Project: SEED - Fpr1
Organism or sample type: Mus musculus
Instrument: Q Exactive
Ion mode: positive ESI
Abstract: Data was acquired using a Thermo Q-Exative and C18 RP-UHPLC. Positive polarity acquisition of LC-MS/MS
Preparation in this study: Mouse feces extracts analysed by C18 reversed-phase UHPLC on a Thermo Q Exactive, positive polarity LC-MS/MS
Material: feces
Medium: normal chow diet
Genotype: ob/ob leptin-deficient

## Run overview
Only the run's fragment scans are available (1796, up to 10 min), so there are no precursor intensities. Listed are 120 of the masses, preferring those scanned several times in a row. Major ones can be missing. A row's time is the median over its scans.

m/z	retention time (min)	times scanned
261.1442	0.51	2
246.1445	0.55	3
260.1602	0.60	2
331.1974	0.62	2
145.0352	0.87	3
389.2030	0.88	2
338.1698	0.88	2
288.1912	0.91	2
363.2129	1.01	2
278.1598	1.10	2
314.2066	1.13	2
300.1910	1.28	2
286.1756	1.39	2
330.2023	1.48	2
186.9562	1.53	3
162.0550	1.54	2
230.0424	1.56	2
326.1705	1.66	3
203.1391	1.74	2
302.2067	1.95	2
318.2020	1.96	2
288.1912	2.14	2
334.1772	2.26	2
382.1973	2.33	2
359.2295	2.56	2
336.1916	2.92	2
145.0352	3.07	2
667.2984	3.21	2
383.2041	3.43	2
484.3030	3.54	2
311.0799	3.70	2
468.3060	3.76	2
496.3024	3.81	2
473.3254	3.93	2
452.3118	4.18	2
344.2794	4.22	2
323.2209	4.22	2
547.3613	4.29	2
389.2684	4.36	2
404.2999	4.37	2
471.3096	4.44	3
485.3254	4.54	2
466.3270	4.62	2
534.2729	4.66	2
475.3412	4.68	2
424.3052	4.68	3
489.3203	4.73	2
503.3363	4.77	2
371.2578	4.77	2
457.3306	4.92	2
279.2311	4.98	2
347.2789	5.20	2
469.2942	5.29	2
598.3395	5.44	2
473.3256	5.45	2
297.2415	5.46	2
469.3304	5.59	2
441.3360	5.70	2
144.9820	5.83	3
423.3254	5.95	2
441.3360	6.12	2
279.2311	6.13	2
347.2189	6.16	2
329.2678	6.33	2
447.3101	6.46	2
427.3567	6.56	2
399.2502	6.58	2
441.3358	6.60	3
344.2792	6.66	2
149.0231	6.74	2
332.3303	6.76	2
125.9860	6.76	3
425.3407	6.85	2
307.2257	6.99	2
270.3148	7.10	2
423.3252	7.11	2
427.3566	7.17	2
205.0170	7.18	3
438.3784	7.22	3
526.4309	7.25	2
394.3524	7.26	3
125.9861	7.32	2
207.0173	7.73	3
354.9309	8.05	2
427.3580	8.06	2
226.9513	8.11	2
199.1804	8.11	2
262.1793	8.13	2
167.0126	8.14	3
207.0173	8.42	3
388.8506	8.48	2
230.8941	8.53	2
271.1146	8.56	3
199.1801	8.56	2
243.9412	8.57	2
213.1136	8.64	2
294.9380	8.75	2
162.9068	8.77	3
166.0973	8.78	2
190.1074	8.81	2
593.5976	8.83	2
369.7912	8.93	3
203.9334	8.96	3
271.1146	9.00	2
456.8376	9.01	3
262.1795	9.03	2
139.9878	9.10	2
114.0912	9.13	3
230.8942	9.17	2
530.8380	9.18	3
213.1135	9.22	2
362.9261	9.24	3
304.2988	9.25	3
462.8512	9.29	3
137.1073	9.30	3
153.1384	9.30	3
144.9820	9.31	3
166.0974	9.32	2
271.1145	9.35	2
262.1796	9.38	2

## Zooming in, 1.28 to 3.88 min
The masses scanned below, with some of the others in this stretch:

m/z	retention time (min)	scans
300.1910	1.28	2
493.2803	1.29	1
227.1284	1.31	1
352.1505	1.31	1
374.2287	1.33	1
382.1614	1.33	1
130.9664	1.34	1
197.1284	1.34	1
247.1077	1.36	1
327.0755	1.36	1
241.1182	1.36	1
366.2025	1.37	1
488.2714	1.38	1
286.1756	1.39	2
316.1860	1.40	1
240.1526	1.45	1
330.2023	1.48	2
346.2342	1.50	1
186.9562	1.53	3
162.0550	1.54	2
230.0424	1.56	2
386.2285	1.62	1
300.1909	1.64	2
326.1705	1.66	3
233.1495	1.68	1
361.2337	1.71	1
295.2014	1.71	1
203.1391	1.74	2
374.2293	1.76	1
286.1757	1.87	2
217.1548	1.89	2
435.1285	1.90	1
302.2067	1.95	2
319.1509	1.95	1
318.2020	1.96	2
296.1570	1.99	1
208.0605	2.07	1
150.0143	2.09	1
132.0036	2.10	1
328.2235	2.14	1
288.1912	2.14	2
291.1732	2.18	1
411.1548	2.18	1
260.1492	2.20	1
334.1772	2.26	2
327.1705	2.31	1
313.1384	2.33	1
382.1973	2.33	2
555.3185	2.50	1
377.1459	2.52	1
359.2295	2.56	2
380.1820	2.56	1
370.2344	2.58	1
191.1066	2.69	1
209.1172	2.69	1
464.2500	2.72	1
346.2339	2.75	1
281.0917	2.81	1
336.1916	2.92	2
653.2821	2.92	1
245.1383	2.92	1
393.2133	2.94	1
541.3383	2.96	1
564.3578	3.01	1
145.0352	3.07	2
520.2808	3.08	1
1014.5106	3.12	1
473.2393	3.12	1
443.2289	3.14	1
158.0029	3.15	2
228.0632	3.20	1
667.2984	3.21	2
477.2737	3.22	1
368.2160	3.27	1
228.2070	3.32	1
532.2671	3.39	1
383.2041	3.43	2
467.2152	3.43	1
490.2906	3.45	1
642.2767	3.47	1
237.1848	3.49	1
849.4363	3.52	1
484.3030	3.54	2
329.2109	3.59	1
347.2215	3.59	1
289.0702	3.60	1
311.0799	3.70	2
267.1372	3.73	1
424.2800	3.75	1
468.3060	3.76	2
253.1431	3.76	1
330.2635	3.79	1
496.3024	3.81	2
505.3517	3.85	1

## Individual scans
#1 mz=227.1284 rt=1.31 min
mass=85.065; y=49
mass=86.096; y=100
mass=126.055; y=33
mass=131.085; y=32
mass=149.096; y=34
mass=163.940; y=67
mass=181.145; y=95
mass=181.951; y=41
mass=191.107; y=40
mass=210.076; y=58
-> Precursor loses 2 H2O to 191.107. Low-mass fragments fit 149.096 C10H13O+, 86.096 C5H12N+. Commonly read as 86.096 (leucine or isoleucine immonium), though other structures fit. No confident formula. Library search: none.

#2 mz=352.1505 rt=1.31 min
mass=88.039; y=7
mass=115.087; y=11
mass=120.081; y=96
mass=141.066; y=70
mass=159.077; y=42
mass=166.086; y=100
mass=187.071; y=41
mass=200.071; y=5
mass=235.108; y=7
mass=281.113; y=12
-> Tentatively Ala-Asp-Phe, CC(N)C(=O)NC(CC(=O)O)C(=O)NC(Cc1ccccc1)C(=O)O or a related isomer (C16H21N3O6, [M+H]+). Estimated probability 0.66.
Peak assignments: 88.039 C3H6NO2+; 115.087 C5H11N2O+; 120.081 C8H10N+; 141.066 C6H9N2O2+; 159.077 C6H11N2O3+; 166.086 C9H12NO2+; 187.071 C7H11N2O4+; 200.071 C12H10NO2+; 235.108 C12H15N2O3+; 281.113 C13H17N2O5+ (C3H5NO lost)

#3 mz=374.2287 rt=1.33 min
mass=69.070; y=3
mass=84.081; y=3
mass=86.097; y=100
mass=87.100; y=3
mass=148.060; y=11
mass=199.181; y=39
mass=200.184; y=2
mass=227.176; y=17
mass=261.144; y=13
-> Tentatively Ile-Ile-Glu, CCC(C)C(N)C(=O)NC(C(=O)NC(CCC(=O)O)C(=O)O)C(C)CC or a related isomer (C17H31N3O6, [M+H]+). Estimated probability 0.51.
Chance of each structure for C17H31N3O6 [M+H]+: Ile-Ile-Glu, CCC(C)C(N)C(=O)NC(C(=O)NC(CCC(=O)O)C(=O)O)C(C)CC (0.17); Leu-Leu-Glu, CC(C)CC(N)C(=O)NC(CC(C)C)C(=O)NC(CCC(=O)O)C(=O)O (0.10); Ile-Leu-Glu, CCC(C)C(N)C(=O)NC(CC(C)C)C(=O)NC(CCC(=O)O)C(=O)O (0.07); Leu-Ile-Glu, CCC(C)C(NC(=O)C(N)CC(C)C)C(=O)NC(CCC(=O)O)C(=O)O (0.05); other (0.61)
Peak assignments: 86.097 C5H12N+; 148.060 C5H10NO4+; 199.181 C11H23N2O+; 227.176 C12H23N2O2+; 261.144 C11H21N2O5+

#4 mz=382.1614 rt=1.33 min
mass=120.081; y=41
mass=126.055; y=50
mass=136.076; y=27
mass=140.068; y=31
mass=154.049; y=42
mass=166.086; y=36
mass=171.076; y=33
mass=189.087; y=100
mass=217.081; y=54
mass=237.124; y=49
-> Likely formula C17H23N3O7 ([M+H]+, ion C17H24N3O7+). Estimated probability 0.97.
Chance of each structure for C17H23N3O7 [M+H]+: Ser-Glu-Phe, NC(CO)C(=O)NC(CCC(=O)O)C(=O)NC(Cc1ccccc1)C(=O)O (0.48); other (0.52)
Peak assignments: 120.081 C8H10N+; 126.055 C6H8NO2+; 136.076 C8H10NO+; 154.049 C7H8NO3+; 166.086 C9H12NO2+; 171.076 C7H11N2O3+; 189.087 C7H13N2O4+; 217.081 C8H13N2O5+; 237.124 C12H17N2O3+

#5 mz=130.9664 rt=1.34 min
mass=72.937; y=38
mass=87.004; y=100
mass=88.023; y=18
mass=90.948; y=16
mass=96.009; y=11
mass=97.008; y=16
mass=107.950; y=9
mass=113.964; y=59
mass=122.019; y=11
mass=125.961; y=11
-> Likely iron adduct ion: FeC2H5NO2+. Estimated probability 0.97.

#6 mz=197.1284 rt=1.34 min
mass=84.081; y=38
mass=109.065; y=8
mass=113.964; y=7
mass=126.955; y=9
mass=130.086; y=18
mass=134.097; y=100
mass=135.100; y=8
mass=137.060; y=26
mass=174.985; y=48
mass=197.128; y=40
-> Likely formula C10H16N2O2 ([M+H]+, ion C10H17N2O2+). Estimated probability 0.94. Class: Carboxylic acids and derivatives.
Chance of each structure for C10H16N2O2 [M+H]+: alpha-Amino-1H-pyrrole-1-hexanoic acid, NC(CCCCn1cccc1)C(=O)O (0.36); Amyclenomycin, NC1C=CC(CCC(N)C(=O)O)C=C1 (0.06); other (0.58)
Peak assignments: 84.081 C5H10N+; 109.065 C7H9O+ (C3H8N2O lost); 130.086 C6H12NO2+ (C4H5N lost); 134.097 C9H12N+ (CH5NO2 lost); 137.060 C8H9O2+ (C2H8N2 lost); 197.128 C10H17N2O2+ precursor

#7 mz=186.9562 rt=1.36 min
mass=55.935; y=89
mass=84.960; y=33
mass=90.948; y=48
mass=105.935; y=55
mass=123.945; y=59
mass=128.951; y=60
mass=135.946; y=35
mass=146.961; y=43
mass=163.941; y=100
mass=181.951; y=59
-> Reads as inorganic or metal-containing ion. Estimated probability 0.80.

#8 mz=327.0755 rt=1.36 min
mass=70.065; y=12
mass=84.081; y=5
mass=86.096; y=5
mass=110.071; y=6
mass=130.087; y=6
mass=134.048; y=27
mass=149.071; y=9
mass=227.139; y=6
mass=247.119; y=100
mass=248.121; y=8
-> Precursor loses SO3 to 247.119. Low-mass fragments fit 130.087 C6H12NO2+, 84.081 C5H10N+, 70.065 C4H8N+. Ranked ion formulas (unconfirmed): C12H15N4O5S+, score 0.45. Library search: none.

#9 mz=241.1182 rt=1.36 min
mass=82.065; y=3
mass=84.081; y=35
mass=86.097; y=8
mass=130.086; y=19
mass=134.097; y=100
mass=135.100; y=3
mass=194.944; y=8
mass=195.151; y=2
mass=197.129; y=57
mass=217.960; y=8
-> Likely formula C11H16N2O4 ([M+H]+, ion C11H17N2O4+). Estimated probability 0.90. Class: Carboxylic acids and derivatives.
Chance of each structure for C11H16N2O4 [M+H]+: NC(CCCCn1cccc1C(=O)O)C(=O)O (in silico) (0.12); other (0.88)
Peak assignments: 84.081 C5H10N+; 86.097 C5H12N+; 130.086 C6H12NO2+; 134.097 C9H12N+; 197.129 C10H17N2O2+ (CO2 lost)

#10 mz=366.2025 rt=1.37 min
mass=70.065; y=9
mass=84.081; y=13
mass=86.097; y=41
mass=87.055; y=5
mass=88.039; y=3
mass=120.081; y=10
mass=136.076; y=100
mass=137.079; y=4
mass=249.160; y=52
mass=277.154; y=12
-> Tentatively Tyr-Leu-Ala, CC(C)CC(NC(=O)C(N)Cc1ccc(O)cc1)C(=O)NC(C)C(=O)O or a related isomer (C18H27N3O5, [M+H]+). Estimated probability 0.52.
Chance of each structure for C18H27N3O5 [M+H]+: Tyr-Leu-Ala, CC(C)CC(NC(=O)C(N)Cc1ccc(O)cc1)C(=O)NC(C)C(=O)O (0.08); Tyr-Ile-Ala, CCC(C)C(NC(=O)C(N)Cc1ccc(O)cc1)C(=O)NC(C)C(=O)O (0.03); other (0.89)
Peak assignments: 70.065 C4H8N+; 84.081 C5H10N+; 86.097 C5H12N+; 87.055 C3H7N2O+; 120.081 C8H10N+; 136.076 C8H10NO+; 249.160 C14H21N2O2+; 277.154 C15H21N2O3+ (C3H7NO2 lost)

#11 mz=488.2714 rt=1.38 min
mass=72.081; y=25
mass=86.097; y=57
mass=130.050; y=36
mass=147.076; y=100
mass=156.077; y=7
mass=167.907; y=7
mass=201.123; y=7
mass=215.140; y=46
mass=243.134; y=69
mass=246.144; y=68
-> Likely formula C21H37N5O8 ([M+H]+, ion C21H38N5O8+). Estimated probability 0.98.
Peak assignments: 72.081 C4H10N+; 86.097 C5H12N+; 130.050 C5H8NO3+; 147.076 C5H11N2O3+; 156.077 C6H10N3O2+; 201.123 C9H17N2O3+; 215.140 C10H19N2O3+; 243.134 C11H19N2O4+; 246.144 C10H20N3O4+

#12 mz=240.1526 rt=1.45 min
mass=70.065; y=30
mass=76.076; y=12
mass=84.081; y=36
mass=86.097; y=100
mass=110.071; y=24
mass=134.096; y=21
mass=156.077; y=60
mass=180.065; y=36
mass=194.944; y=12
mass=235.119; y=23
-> Low-mass fragments fit 134.096 C9H12N+, 110.071 C5H8N3+, 86.097 C5H12N+, 84.081 C5H10N+, 70.065 C4H8N+. Commonly read as 110.071 (histidine immonium), 86.097 (leucine or isoleucine immonium), 84.081 (lysine or pipecolate immonium), though other structures fit. No confident formula. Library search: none.

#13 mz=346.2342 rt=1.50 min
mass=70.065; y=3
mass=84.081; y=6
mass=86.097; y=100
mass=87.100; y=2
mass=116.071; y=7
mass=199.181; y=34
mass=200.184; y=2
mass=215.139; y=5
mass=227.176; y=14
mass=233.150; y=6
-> Likely formula C16H31N3O5 ([M+H]+, ion C16H32N3O5+). Estimated probability 0.98. Class: Polypeptides.
Peak assignments: 84.081 C5H10N+; 86.097 C5H12N+; 116.071 C5H10NO2+; 199.181 C11H23N2O+; 215.139 C10H19N2O3+; 227.176 C12H23N2O2+; 233.150 C10H21N2O4+

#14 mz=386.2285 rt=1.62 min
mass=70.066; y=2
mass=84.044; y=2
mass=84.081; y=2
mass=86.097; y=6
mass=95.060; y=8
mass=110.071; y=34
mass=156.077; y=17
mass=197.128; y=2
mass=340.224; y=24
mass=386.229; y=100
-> Tentative composition C18H32N3O6+. Estimated probability 0.89. Class: Carboxylic acids and derivatives.
Peak assignments: 70.066 C4H8N+; 84.044 C4H6NO+; 84.081 C5H10N+; 86.097 C5H12N+; 95.060 C5H7N2+; 110.071 C5H8N3+; 156.077 C6H10N3O2+; 197.128 C10H17N2O2+; 340.224 C17H30N3O4+ (CH2O2 lost); 386.229 C18H32N3O6+ precursor

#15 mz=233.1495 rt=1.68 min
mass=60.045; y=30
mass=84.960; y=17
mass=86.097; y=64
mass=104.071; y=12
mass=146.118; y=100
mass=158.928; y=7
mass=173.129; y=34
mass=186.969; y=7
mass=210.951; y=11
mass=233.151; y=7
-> Likely formula C10H20N2O4 ([M+H]+, ion C10H21N2O4+). Estimated probability 0.95.
Chance of each structure for C10H20N2O4 [M+H]+: CCC(C)C(NC(=O)C(N)CO)C(=O)OC (in silico) (0.12); other (0.88)
Peak assignments: 60.045 C2H6NO+; 86.097 C5H12N+; 104.071 C4H10NO2+; 146.118 C7H16NO2+ (C3H5NO2 lost); 173.129 C8H17N2O2+ (C2H4O2 lost); 233.151 C10H21N2O4+ precursor

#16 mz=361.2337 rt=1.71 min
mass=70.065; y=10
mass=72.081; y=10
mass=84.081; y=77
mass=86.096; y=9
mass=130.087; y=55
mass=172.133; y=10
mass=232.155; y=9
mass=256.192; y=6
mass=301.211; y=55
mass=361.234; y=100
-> Likely formula C17H32N2O6 ([M+H]+, ion C17H33N2O6+). Estimated probability 0.94.
Peak assignments: 70.065 C4H8N+; 72.081 C4H10N+; 84.081 C5H10N+; 86.096 C5H12N+; 130.087 C6H12NO2+; 172.133 C9H18NO2+; 232.155 C11H22NO4+; 256.192 C14H26NO3+; 301.211 C15H29N2O4+ (C2H4O2 lost); 361.234 C17H33N2O6+ precursor

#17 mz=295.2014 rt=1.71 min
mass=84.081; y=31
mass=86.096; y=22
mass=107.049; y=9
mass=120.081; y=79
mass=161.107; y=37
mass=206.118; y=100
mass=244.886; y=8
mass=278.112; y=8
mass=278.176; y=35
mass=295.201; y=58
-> Ion formula C16H27N2O3+; adduct and structure open. Estimated probability 0.99.
Peak assignments: 84.081 C5H10N+; 86.096 C5H12N+; 107.049 C7H7O+; 120.081 C8H10N+; 161.107 C10H13N2+; 206.118 C12H16NO2+ (C4H11NO lost); 278.176 C16H24NO3+ (NH3 lost); 295.201 C16H27N2O3+ precursor

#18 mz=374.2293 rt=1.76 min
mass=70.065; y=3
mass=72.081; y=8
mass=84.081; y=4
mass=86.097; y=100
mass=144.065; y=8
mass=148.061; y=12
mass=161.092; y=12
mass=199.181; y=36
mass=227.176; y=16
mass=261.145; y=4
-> Tentatively Ile-Ile-Glu, CCC(C)C(N)C(=O)NC(C(=O)NC(CCC(=O)O)C(=O)O)C(C)CC or a related isomer (C17H31N3O6, [M+H]+). Estimated probability 0.51.
Chance of each structure for C17H31N3O6 [M+H]+: Ile-Ile-Glu, CCC(C)C(N)C(=O)NC(C(=O)NC(CCC(=O)O)C(=O)O)C(C)CC (0.16); Leu-Leu-Glu, CC(C)CC(N)C(=O)NC(CC(C)C)C(=O)NC(CCC(=O)O)C(=O)O (0.10); Ile-Leu-Glu, CCC(C)C(N)C(=O)NC(CC(C)C)C(=O)NC(CCC(=O)O)C(=O)O (0.07); Leu-Ile-Glu, CCC(C)C(NC(=O)C(N)CC(C)C)C(=O)NC(CCC(=O)O)C(=O)O (0.05); other (0.62)
Peak assignments: 72.081 C4H10N+; 86.097 C5H12N+; 144.065 C6H10NO3+; 148.061 C5H10NO4+; 161.092 C6H13N2O3+; 199.181 C11H23N2O+; 227.176 C12H23N2O2+

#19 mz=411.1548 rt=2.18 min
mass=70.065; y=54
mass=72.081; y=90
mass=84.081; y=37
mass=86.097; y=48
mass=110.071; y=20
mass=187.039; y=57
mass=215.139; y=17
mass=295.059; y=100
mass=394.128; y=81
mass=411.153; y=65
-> Precursor loses NH3 to 394.128. Ranked ion formulas (unconfirmed): C22H23N2O6+, score 0.78; C14H27N4O8S+, score 0.18. Under C22H23N2O6+: fragment formulas: 394.128 C22H20NO6+, 295.059 C17H11O5+, 187.039 C11H7O3+, 86.097 C5H12N+, 84.081 C5H10N+, 72.081 C4H10N+, 70.065 C4H8N+. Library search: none.

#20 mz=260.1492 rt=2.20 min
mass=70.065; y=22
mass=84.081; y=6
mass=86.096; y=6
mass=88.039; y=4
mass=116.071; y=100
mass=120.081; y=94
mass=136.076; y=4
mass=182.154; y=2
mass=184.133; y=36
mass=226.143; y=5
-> Tentative composition C12H22NO5+. Estimated probability 0.88.
Peak assignments: 70.065 C4H8N+; 84.081 C5H10N+; 86.096 C5H12N+; 116.071 C5H10NO2+; 120.081 C8H10N+; 136.076 C8H10NO+; 184.133 C10H18NO2+ (C2H4O3 lost)

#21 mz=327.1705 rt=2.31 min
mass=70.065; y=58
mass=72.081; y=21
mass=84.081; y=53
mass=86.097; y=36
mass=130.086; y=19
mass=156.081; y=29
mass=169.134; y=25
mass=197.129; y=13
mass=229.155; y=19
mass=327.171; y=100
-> Tentative composition C19H23N2O3+. This scan alone may not settle the call. Estimated probability 0.72.
Peak assignments: 70.065 C4H8N+; 72.081 C4H10N+; 84.081 C5H10N+; 86.097 C5H12N+; 130.086 C6H12NO2+; 156.081 C11H10N+; 169.134 C9H17N2O+; 197.129 C10H17N2O2+; 327.171 C19H23N2O3+ precursor

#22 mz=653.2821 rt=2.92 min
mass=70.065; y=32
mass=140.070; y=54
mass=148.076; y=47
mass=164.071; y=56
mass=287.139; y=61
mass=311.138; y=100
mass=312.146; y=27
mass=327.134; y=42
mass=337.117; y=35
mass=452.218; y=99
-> Tentative composition C33H41N4O10+. Estimated probability 0.54.
Peak assignments: 70.065 C4H8N+; 140.070 C7H10NO2+; 148.076 C9H10NO+; 164.071 C9H10NO2+; 287.139 C16H19N2O3+; 311.138 C18H19N2O3+; 312.146 C18H20N2O3+•; 327.134 C18H19N2O4+; 337.117 C19H17N2O4+; 452.218 C25H30N3O5+

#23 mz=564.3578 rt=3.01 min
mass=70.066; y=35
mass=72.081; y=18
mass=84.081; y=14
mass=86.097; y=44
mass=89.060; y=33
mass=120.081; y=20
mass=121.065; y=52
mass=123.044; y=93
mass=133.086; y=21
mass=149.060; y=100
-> Ion formula C24H54NO13+; adduct and structure open. Estimated probability 0.94. Class: Organooxygen compounds. This scan alone may not settle the call.
Peak assignments: 89.060 C4H9O2+; 121.065 C8H9O+; 123.044 C7H7O2+; 133.086 C6H13O3+; 149.060 C9H9O2+

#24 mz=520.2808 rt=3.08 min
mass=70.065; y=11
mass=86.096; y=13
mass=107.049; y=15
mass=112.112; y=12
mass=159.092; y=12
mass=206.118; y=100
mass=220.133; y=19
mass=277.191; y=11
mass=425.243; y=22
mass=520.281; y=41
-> Low-mass fragments fit 159.092 C10H11N2+, 112.112 C7H14N+, 86.096 C5H12N+, 70.065 C4H8N+. No confident formula. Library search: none.

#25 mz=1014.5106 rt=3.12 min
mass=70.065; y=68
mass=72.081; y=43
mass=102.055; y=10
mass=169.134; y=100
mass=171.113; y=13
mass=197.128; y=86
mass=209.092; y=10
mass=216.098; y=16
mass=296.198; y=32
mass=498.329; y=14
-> Low-mass fragments fit 169.134 C9H17N2O+, 102.055 C4H8NO2+, 72.081 C4H10N+, 70.065 C4H8N+. Commonly read as 70.065 (proline immonium), though other structures fit. No confident formula. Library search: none.

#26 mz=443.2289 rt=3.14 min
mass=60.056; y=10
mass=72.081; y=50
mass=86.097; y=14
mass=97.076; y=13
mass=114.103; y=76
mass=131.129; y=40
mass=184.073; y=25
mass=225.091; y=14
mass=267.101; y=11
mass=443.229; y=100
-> Ranked ion formulas (unconfirmed): C23H31N4O5+, score 0.86. The first would be C23H30N4O5 as [M+H]+. Under C23H31N4O5+: assigned ions: 267.101 C17H15O3+, 225.091 C15H13O2+, 131.129 C5H15N4+, 114.103 C5H12N3+, 97.076 C5H9N2+, 86.097 C5H12N+, 72.081 C4H10N+. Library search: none.

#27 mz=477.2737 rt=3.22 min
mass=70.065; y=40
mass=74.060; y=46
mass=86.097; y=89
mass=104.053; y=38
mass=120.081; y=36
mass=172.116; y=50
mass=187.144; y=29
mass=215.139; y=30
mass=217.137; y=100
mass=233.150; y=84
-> Tentatively CCC(C)C(NC(=O)C(N)CCSC)C(=O)NC(C(=O)NC(CC(C)C)C(=O)O)C(C)O or a related isomer (C21H40N4O6S, [M+H]+). Estimated probability 0.52. Class: Carboxylic acids and derivatives.
Peak assignments: 70.065 C4H8N+; 74.060 C3H8NO+; 86.097 C5H12N+; 104.053 C4H10NS+; 120.081 C8H10N+; 172.116 C9H18NS+; 187.144 C9H19N2O2+; 215.139 C10H19N2O3+; 217.137 C10H21N2OS+; 233.150 C10H21N2O4+

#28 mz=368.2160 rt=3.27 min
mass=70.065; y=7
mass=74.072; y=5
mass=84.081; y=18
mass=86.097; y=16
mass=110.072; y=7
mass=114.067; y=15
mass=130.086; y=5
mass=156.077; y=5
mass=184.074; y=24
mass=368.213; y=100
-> Low-mass fragments fit 86.097 C5H12N+, 84.081 C5H10N+, 74.072 C2H8N3+, 70.065 C4H8N+. Commonly read as 84.081 (lysine or pipecolate immonium), 70.065 (proline immonium), though other structures fit. No confident formula. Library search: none.

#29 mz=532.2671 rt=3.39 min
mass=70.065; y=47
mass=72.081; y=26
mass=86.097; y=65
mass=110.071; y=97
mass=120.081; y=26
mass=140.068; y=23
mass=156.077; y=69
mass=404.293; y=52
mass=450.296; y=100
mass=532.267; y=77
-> Low-mass fragments fit 120.081 C8H10N+, 86.097 C5H12N+, 72.081 C4H10N+, 70.065 C4H8N+. Commonly read as 120.081 (phenylalanine immonium), 86.097 (leucine or isoleucine immonium), 70.065 (proline immonium), though other structures fit. No confident formula. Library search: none.

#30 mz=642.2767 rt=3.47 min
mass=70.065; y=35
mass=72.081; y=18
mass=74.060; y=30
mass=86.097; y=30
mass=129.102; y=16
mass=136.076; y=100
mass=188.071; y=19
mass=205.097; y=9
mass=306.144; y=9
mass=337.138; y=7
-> Likely formula C31H39N5O10 ([M+H]+, ion C31H40N5O10+). Estimated probability 0.81.
Chance of each structure for C31H39N5O10 [M+H]+: CC(O)C(=O)NC(C(=O)NC(Cc1ccc(O)cc1)C(=O)NC(C(=O)NC(Cc1c[nH]c2ccccc12)C(=O)O)C(C)O)C(C)O (in silico) (0.10); other (0.90)
Peak assignments: 70.065 C4H8N+; 72.081 C4H10N+; 74.060 C3H8NO+; 86.097 C5H12N+; 129.102 C6H13N2O+; 136.076 C8H10NO+; 188.071 C11H10NO2+; 205.097 C11H13N2O2+; 306.144 C15H20N3O4+

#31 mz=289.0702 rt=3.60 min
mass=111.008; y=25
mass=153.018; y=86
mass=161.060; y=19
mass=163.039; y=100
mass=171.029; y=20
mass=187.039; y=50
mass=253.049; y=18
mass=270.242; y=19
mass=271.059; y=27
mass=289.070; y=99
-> Precursor loses H2O to 271.059, 2 H2O to 253.049. Low-mass fragments fit 111.008 C5H3O3+. No confident formula. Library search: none.

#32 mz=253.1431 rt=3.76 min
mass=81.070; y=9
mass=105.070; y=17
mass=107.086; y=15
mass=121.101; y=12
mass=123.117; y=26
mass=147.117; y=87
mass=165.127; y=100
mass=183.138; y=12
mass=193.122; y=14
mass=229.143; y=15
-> Ion formula C14H21O4+; adduct and structure open. Estimated probability 0.99.
Peak assignments: 81.070 C6H9+; 105.070 C8H9+; 107.086 C8H11+; 121.101 C9H13+; 123.117 C9H15+; 147.117 C11H15+; 165.127 C11H17O+ (C3H4O3 lost); 183.138 C11H19O2+ (C3H2O2 lost); 193.122 C12H17O2+ (C2H4O2 lost)

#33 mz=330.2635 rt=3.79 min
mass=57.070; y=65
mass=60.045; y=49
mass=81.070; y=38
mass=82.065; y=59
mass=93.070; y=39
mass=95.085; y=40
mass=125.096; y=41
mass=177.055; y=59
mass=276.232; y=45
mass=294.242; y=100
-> Likely formula C18H35NO4 ([M+H]+, ion C18H36NO4+). Estimated probability 0.95.
Peak assignments: 57.070 C4H9+; 60.045 C2H6NO+; 81.070 C6H9+; 82.065 C5H8N+; 93.070 C7H9+; 95.085 C7H11+; 125.096 C8H13O+; 276.232 C18H30NO+ (3 H2O lost); 294.242 C18H32NO2+ (2 H2O lost)

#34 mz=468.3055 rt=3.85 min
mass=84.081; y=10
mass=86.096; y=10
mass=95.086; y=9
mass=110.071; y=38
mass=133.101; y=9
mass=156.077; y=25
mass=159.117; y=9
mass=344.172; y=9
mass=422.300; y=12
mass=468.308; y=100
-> Tentative composition C24H42N3O6+. Estimated probability 0.76.
Chance of each structure for C24H41N3O6 [M+H]+: CCCCCCCCC1OOC(CCCCCCCC(=O)NC(Cc2cnc[nH]2)C(=O)O)O1 (in silico) (0.11); other (0.89)
Peak assignments: 84.081 C5H10N+; 86.096 C5H12N+; 95.086 C7H11+; 110.071 C5H8N3+; 133.101 C10H13+; 156.077 C6H10N3O2+; 159.117 C12H15+; 422.300 C23H40N3O4+ (CH2O2 lost); 468.308 C24H42N3O6+ precursor

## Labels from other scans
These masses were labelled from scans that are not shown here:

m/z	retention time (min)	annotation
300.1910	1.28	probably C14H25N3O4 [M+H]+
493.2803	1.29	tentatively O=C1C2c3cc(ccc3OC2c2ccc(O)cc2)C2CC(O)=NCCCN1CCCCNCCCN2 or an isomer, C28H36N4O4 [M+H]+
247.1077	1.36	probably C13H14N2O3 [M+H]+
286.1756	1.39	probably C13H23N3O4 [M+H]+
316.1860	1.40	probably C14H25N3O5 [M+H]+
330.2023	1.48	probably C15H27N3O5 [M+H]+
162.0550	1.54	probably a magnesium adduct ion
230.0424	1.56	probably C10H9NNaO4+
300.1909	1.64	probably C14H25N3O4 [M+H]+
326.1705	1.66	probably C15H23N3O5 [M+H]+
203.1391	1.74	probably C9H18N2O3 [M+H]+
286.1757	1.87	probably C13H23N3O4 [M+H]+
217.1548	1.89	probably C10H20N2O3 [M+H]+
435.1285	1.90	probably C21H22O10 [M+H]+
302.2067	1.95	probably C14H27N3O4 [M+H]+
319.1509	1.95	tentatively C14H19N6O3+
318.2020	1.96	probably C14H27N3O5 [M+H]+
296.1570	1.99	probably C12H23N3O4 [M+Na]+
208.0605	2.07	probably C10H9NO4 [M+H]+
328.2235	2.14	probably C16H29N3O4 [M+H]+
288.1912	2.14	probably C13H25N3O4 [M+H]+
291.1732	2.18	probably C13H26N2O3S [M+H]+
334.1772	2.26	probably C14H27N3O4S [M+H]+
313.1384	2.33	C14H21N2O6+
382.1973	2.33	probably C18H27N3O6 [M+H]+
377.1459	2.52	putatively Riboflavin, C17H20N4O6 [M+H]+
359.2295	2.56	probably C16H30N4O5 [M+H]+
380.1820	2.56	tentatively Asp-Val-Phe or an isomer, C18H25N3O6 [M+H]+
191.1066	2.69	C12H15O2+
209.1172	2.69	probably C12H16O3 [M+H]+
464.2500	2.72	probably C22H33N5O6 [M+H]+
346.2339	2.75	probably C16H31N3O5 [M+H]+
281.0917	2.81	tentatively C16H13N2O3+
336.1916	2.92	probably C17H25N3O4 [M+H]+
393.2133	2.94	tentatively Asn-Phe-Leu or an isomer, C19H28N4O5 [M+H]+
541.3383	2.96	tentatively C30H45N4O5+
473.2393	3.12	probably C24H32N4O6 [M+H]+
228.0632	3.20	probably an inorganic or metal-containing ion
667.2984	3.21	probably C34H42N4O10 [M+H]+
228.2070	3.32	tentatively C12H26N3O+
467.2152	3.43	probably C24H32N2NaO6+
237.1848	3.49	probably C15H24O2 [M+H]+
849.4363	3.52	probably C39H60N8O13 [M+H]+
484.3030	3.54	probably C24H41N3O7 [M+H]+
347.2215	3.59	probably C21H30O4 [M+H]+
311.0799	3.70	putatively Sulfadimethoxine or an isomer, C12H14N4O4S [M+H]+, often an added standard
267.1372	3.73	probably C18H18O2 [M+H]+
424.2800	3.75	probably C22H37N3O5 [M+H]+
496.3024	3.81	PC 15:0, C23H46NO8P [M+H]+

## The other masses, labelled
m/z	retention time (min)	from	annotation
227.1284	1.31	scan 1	no label
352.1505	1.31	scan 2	tentatively Ala-Asp-Phe or an isomer, C16H21N3O6 [M+H]+
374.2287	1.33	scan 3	tentatively Ile-Ile-Glu or an isomer, C17H31N3O6 [M+H]+
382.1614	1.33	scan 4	probably C17H23N3O7 [M+H]+
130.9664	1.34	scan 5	probably an iron adduct ion
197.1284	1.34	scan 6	probably C10H16N2O2 [M+H]+
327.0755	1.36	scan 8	no label
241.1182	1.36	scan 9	probably C11H16N2O4 [M+H]+
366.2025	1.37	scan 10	tentatively Tyr-Leu-Ala or an isomer, C18H27N3O5 [M+H]+
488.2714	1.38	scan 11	probably C21H37N5O8 [M+H]+
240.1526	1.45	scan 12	no label
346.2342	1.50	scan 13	probably C16H31N3O5 [M+H]+
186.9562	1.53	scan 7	probably an inorganic or metal-containing ion
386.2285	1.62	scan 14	tentatively C18H32N3O6+
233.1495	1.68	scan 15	probably C10H20N2O4 [M+H]+
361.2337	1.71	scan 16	probably C17H32N2O6 [M+H]+
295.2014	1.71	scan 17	C16H27N2O3+
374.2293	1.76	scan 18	tentatively Ile-Ile-Glu or an isomer, C17H31N3O6 [M+H]+
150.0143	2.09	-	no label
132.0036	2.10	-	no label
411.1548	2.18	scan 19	no label
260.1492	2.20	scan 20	tentatively C12H22NO5+
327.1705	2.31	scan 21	tentatively C19H23N2O3+
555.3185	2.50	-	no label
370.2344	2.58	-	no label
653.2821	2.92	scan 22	tentatively C33H41N4O10+
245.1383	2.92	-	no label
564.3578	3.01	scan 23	probably C24H54NO13+
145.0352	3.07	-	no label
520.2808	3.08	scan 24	no label
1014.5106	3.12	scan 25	no label
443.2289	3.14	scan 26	no label
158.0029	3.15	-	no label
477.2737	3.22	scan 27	tentatively CCC(C)C(NC(=O)C(N)CCSC)C(=O)NC(C(=O)NC(CC(C)C)C(=O)O)C(C)O or an isomer, C21H40N4O6S [M+H]+
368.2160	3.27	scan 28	no label
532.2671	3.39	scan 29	no label
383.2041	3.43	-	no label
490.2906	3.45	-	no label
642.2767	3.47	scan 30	probably C31H39N5O10 [M+H]+
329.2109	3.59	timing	probably [M+H-H2O]+ of the molecule that gives 347.2215 (C21H30O4)
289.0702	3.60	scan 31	no label
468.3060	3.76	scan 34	tentatively C24H42N3O6+
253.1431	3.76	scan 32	C14H21O4+
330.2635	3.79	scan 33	probably C18H35NO4 [M+H]+
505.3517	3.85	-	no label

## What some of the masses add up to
- At 3.59 min, 2 masses probably come from one molecule, C21H30O4: 347.2215 [M+H]+ and 329.2109 [M+H-H2O]+.